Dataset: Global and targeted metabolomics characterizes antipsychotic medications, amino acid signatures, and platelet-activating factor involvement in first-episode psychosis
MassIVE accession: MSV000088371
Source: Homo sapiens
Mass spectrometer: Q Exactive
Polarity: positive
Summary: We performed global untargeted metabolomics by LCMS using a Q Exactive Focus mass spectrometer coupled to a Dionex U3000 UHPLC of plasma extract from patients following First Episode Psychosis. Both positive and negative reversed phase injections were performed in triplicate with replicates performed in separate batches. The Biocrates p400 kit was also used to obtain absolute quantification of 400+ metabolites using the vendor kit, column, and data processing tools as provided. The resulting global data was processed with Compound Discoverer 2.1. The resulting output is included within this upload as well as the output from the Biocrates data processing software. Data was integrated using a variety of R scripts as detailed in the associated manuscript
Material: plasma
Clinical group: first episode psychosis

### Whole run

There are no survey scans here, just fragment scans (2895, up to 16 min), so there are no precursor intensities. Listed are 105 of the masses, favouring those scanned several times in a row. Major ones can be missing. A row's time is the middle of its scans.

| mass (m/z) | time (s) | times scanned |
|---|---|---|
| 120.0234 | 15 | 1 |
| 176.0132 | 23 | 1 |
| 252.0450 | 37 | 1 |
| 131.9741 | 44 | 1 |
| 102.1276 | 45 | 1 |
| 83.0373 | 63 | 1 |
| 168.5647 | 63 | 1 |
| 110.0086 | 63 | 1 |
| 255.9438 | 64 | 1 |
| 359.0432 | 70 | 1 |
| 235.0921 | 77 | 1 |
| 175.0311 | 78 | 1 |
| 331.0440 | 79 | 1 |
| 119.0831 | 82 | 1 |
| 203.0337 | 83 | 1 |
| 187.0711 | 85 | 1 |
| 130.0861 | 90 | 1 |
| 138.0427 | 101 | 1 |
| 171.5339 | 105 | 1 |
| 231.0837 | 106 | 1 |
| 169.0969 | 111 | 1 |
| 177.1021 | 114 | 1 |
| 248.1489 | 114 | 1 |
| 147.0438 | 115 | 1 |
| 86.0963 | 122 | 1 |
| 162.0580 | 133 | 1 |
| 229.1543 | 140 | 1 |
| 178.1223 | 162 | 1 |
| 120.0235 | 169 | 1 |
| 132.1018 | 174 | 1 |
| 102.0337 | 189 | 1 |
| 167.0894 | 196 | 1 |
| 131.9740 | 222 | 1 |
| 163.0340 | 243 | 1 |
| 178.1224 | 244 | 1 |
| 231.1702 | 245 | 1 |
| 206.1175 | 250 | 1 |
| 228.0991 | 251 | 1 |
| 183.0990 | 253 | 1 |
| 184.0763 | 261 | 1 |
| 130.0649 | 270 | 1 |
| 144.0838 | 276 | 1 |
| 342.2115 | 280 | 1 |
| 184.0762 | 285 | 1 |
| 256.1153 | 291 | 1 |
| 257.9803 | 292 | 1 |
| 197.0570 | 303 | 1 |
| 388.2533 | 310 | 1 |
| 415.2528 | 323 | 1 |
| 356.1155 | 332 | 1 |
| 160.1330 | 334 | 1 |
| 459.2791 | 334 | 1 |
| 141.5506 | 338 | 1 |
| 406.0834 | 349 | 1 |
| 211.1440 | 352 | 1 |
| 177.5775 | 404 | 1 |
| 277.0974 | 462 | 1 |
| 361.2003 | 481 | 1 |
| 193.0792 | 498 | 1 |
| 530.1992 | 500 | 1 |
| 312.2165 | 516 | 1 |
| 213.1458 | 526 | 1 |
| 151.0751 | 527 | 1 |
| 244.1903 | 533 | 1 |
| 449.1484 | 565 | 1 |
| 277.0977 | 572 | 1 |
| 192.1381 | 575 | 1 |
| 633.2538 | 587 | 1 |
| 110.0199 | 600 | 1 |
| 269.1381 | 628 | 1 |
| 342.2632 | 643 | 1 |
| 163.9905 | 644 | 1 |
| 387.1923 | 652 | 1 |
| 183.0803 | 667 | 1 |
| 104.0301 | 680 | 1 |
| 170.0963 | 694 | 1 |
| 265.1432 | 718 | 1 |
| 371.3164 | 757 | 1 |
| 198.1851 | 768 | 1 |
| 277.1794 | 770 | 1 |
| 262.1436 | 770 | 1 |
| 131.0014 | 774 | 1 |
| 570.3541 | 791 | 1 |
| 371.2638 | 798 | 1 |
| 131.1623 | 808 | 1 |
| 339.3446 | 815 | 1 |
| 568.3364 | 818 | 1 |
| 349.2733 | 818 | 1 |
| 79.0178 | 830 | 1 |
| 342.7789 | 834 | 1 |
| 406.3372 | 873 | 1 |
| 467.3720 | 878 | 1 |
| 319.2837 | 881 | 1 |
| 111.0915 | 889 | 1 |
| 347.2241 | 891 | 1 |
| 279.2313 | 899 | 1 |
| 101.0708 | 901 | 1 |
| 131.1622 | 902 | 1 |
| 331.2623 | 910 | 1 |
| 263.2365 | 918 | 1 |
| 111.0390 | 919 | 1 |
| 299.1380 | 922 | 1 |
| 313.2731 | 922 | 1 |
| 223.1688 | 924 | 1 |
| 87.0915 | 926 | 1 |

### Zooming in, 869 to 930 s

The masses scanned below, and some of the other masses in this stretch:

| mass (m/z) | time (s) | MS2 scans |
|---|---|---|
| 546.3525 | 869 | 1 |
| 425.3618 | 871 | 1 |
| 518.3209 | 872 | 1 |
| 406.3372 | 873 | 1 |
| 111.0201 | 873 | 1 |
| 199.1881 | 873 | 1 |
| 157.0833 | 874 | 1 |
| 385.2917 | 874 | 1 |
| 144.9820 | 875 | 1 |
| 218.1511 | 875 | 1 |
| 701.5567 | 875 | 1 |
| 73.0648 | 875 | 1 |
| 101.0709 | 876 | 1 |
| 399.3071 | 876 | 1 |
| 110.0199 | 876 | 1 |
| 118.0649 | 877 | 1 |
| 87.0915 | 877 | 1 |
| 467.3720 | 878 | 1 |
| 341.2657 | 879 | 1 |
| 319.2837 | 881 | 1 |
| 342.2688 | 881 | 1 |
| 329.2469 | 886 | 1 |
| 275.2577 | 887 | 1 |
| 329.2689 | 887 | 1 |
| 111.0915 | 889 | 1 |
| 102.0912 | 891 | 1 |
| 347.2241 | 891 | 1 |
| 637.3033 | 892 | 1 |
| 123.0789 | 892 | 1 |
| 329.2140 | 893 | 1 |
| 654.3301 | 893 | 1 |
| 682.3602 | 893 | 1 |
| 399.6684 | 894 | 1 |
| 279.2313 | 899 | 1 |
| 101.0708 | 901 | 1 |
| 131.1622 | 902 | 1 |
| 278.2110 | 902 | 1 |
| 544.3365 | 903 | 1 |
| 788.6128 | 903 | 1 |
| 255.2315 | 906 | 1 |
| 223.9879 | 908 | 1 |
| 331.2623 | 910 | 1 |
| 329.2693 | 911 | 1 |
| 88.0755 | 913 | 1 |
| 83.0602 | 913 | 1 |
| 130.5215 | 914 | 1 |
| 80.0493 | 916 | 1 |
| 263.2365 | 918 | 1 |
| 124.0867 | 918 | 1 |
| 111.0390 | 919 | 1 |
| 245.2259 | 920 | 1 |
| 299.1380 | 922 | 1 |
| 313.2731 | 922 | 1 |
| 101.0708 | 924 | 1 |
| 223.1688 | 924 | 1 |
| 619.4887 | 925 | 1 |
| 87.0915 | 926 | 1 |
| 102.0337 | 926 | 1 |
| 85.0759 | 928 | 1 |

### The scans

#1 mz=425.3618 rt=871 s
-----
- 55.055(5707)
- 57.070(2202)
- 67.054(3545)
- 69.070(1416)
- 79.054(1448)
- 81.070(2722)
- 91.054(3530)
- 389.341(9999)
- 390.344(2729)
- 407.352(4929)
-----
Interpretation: Assigned ions: 389.341 C26H45O2+, 55.055 C4H7+. C26H49O4+ fits the precursor's mass; [M+H]+ of C26H48O4. Structure not assigned.

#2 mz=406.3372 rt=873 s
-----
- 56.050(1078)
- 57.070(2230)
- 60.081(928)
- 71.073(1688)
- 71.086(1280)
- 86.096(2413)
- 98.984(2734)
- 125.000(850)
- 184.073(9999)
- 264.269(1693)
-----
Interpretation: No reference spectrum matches. Formula: undetermined. Fragments with one fitting formula: 86.096 C5H12N+, 71.086 C5H11+, 60.081 C3H10N+, 57.070 C4H9+, 56.050 C3H6N+.

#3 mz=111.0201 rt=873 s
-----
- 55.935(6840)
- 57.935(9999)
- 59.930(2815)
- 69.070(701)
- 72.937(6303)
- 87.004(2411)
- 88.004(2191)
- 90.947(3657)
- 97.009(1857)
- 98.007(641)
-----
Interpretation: Likely inorganic or metal-containing ion. (p = 0.80)

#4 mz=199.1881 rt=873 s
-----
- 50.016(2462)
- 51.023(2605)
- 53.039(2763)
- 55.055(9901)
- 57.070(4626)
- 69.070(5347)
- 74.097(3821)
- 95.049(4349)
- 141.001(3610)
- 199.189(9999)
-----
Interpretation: C12H24NO+; most likely C12H23NO as [M+H]+. No structure assigned. The selected precursor is its M+1 isotope peak. (p = 0.92)

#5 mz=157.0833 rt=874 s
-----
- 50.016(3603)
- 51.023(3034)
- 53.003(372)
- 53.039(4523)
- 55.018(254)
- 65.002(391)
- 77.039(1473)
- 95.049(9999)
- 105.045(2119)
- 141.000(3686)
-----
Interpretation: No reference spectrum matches. Formula: undetermined.

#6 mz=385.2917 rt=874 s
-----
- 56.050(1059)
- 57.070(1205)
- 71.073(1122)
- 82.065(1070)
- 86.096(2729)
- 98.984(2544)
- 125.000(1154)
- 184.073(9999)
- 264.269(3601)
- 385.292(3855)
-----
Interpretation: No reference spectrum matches. Formula: undetermined. Fragments with one fitting formula: 86.096 C5H12N+, 82.065 C5H8N+, 57.070 C4H9+, 56.050 C3H6N+.

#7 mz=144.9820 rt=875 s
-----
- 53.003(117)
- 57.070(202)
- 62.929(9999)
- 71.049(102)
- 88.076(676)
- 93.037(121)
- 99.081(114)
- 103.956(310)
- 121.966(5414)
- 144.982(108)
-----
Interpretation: Likely inorganic or metal-containing ion. (p = 0.80)

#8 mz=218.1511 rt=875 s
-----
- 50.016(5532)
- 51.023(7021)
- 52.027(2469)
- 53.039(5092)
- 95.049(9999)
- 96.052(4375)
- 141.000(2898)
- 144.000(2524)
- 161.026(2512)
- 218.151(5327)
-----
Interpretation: C12H21NNaO+; most likely C12H21NO as [M+Na]+. No structure assigned. Another ion of the same compound would help confirm this. (p = 0.70)

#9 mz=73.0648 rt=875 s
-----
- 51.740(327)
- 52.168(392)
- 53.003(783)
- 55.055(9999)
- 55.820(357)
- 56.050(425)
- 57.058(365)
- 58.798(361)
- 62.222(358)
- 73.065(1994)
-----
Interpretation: C4H9O+; most likely C4H8O as [M+H]+. No structure assigned. (p = 0.97).
Ranked candidates for C4H8O [M+H]+:
- 0.23 Butanone, CCC(C)=O
- 0.13 2-methylpropanal, CC(C)C=O
- 0.07 Tetrahydrofuran, C1CCOC1
- 0.06 3-Buten-1-ol, C=CCCO
- 0.03 Cyclobutanol, OC1CCC1
- 0.48 other

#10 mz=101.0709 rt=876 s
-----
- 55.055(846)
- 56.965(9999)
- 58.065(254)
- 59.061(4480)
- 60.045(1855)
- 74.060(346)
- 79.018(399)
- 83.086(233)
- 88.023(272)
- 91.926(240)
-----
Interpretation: Assigned ions: 60.045 C2H6NO+, 59.061 C2H7N2+. Composition C4H9N2O+; not identified further. Much of the strong signal is not assigned to this ion.

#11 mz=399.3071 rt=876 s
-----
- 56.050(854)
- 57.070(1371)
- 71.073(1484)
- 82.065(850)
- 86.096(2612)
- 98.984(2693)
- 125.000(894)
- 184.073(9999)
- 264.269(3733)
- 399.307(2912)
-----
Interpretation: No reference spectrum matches. Formula: undetermined. Fragments with one fitting formula: 86.096 C5H12N+, 82.065 C5H8N+, 57.070 C4H9+, 56.050 C3H6N+.

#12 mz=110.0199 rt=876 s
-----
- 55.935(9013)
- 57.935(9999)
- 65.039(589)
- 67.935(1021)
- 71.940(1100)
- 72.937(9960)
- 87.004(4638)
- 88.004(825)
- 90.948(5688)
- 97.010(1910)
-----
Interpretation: Likely inorganic or metal-containing ion. (p = 0.80)

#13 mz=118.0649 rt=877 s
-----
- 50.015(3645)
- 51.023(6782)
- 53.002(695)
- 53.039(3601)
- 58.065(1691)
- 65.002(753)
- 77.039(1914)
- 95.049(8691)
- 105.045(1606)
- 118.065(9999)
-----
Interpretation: Assigned product ions: 77.039 C6H5+, 53.039 C4H5+, 51.023 C4H3+. Composition C8H8N+; not identified further. (p = 0.99)

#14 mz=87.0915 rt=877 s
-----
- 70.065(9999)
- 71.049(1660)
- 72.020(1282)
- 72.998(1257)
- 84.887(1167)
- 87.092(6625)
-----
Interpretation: C4H11N2+; most likely C4H10N2 as [M+H]+. No structure assigned. (p = 0.78).
Ranked candidates:
- 0.25 Piperazine, C1CNCCN1 as [M+H]+
- 0.04 Butyronitrile, CCCC#N as [M+NH4]+
- 0.03 3-iminobutan-2-amine, CC(=N)C(C)N as [M+H]+
- 0.68 other

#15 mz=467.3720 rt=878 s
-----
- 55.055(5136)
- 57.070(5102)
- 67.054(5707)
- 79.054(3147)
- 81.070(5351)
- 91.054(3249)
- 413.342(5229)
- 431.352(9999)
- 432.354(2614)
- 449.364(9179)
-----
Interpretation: Fragment formulas: 449.364 C28H49O4+, 431.352 C28H47O3+. Tentative composition C28H51O5+. (p = 0.89)

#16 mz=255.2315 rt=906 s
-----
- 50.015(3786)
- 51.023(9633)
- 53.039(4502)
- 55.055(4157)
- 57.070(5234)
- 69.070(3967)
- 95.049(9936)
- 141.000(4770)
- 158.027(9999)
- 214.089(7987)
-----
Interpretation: Peaks explained: 95.049 C6H7O+, 69.070 C5H9+, 57.070 C4H9+, 55.055 C4H7+, 53.039 C4H5+, 51.023 C4H3+. Composition C16H31O2+; not identified further. (p = 0.98)

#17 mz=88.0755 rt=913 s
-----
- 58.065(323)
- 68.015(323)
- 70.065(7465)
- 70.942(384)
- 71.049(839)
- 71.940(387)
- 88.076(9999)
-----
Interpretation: Assigned product ions: 71.049 C4H7O+, 70.065 C4H8N+. Composition C4H10NO+; not identified further. (p = 0.91).
Ranked candidates for C4H9NO [M+H]+:
- 0.10 3-methylazetidin-2-ol, CC1CNC1O
- 0.08 3-aminobut-3-en-2-ol, C=C(N)C(C)O
- 0.06 2-(1-Aziridinyl)ethanol, OCCN1CC1
- 0.04 2-aminobut-3-en-2-ol, C=CC(C)(N)O
- 0.72 other

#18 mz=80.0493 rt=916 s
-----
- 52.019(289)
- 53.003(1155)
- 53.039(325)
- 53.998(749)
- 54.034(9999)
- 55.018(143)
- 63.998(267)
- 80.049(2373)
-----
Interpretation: Composition C5H6N+; not identified further. (p = 0.99)

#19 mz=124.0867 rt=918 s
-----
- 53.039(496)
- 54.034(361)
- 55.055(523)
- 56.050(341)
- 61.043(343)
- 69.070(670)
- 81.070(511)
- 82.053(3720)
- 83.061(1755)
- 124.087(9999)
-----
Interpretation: Assigned ions: 83.061 C4H7N2+, 69.070 C5H9+, 55.055 C4H7+, 53.039 C4H5+. Composition C6H10N3+; not identified further. (p = 1.00)

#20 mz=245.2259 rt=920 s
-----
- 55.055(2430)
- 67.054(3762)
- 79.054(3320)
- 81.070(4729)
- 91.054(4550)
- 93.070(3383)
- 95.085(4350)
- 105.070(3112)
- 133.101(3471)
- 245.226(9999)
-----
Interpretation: Fragments: 95.085 C7H11+, 91.054 C7H7+, 81.070 C6H9+. Composition C18H29+; not identified further. (p = 1.00)

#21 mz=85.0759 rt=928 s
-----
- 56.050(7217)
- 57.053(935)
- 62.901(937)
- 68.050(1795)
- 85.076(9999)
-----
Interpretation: Assigned ions: 68.050 C4H6N+, 56.050 C3H6N+. C4H9N2+; most likely C4H8N2 as [M+H]+. No structure assigned. (p = 0.91)

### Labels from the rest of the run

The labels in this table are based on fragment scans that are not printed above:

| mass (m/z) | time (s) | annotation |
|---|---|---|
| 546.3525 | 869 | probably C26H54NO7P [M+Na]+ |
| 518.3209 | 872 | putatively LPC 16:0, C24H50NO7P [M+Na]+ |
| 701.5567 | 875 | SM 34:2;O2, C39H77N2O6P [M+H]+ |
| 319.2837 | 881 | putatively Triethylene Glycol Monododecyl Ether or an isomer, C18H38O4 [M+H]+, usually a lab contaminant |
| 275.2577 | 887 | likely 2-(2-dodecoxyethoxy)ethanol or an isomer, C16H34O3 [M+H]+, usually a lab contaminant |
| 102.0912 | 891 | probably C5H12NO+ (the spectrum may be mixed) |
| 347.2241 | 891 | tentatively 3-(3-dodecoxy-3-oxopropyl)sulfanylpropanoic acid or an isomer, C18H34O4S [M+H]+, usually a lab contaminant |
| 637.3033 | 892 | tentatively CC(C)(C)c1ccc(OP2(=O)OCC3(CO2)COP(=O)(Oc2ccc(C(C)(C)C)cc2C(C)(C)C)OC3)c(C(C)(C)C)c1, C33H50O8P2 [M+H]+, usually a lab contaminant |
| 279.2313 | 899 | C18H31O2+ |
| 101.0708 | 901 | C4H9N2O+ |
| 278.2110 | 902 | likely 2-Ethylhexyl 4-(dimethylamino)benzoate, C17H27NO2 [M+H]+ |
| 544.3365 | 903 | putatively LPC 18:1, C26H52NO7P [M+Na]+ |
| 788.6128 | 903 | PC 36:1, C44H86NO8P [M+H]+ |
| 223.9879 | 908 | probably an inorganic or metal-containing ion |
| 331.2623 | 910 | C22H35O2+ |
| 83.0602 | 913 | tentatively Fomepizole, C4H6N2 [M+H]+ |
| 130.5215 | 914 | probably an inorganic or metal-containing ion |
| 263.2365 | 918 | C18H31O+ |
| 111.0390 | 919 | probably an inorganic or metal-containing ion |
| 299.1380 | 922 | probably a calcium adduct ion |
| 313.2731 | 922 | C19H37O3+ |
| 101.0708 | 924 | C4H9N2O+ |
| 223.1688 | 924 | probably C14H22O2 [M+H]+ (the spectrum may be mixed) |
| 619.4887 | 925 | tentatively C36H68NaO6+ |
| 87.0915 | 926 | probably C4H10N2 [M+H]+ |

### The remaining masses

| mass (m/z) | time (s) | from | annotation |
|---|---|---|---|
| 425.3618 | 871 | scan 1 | probably C26H48O4 [M+H]+ |
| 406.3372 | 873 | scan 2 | unknown |
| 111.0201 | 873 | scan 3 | probably an inorganic or metal-containing ion |
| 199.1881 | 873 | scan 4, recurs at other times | perhaps an isotope peak of C12H24NO+ (perhaps background, or a peak's tail) |
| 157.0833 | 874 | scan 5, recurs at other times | unknown (perhaps background, or a peak's tail) |
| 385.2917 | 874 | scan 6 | unknown |
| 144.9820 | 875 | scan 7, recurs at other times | probably an inorganic or metal-containing ion (perhaps background, or a peak's tail) |
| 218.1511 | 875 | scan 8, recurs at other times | probably C12H21NO [M+Na]+ (perhaps background, or a peak's tail) |
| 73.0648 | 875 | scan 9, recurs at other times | probably C4H8O [M+H]+ (perhaps background, or a peak's tail) |
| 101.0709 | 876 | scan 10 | probably C4H9N2O+ (the spectrum may be mixed) |
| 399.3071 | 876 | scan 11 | unknown |
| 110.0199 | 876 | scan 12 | probably an inorganic or metal-containing ion |
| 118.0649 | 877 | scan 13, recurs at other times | C8H8N+ (perhaps background, or a peak's tail) |
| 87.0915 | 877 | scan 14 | probably C4H10N2 [M+H]+ |
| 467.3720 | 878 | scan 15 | tentatively C28H51O5+ |
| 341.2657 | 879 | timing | probably [M+Na]+ of the molecule that gives 319.2837 (putatively Triethylene Glycol Monododecyl Ether or an isomer), usually a lab contaminant |
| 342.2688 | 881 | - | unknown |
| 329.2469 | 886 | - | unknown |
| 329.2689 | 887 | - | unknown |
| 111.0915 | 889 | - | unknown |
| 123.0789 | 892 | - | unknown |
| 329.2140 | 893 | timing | probably [M+H-H2O]+ of the molecule that gives 347.2241 (C18H34O4S), usually a lab contaminant |
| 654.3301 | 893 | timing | probably [M+NH4]+ of the molecule that gives 637.3033 (C33H50O8P2), usually a lab contaminant |
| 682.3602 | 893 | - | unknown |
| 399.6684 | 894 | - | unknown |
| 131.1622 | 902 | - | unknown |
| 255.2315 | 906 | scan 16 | C16H31O2+ |
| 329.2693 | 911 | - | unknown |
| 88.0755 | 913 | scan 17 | C4H10NO+ |
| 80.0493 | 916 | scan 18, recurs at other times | C5H6N+ (perhaps background, or a peak's tail) |
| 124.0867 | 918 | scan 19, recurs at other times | C6H10N3+ (perhaps background, or a peak's tail) |
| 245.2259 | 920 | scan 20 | C18H29+ |
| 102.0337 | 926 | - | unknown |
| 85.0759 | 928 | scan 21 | probably C4H8N2 [M+H]+ |

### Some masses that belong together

- At 881 s, 2 masses probably come from one molecule, putatively Triethylene Glycol Monododecyl Ether or an isomer (C18H38O4), usually a lab contaminant: 319.2837 [M+H]+ and 341.2657 [M+Na]+.
- At 891 s, 2 masses probably come from one molecule, tentatively 3-(3-dodecoxy-3-oxopropyl)sulfanylpropanoic acid or an isomer (C18H34O4S), usually a lab contaminant: 347.2241 [M+H]+ and 329.2140 [M+H-H2O]+.
- At 892 s, 2 masses probably come from one molecule, tentatively CC(C)(C)c1ccc(OP2(=O)OCC3(CO2)COP(=O)(Oc2ccc(C(C)(C)C)cc2C(C)(C)C)OC3)c(C(C)(C)C)c1 (C33H50O8P2), usually a lab contaminant: 637.3033 [M+H]+ and 654.3301 [M+NH4]+.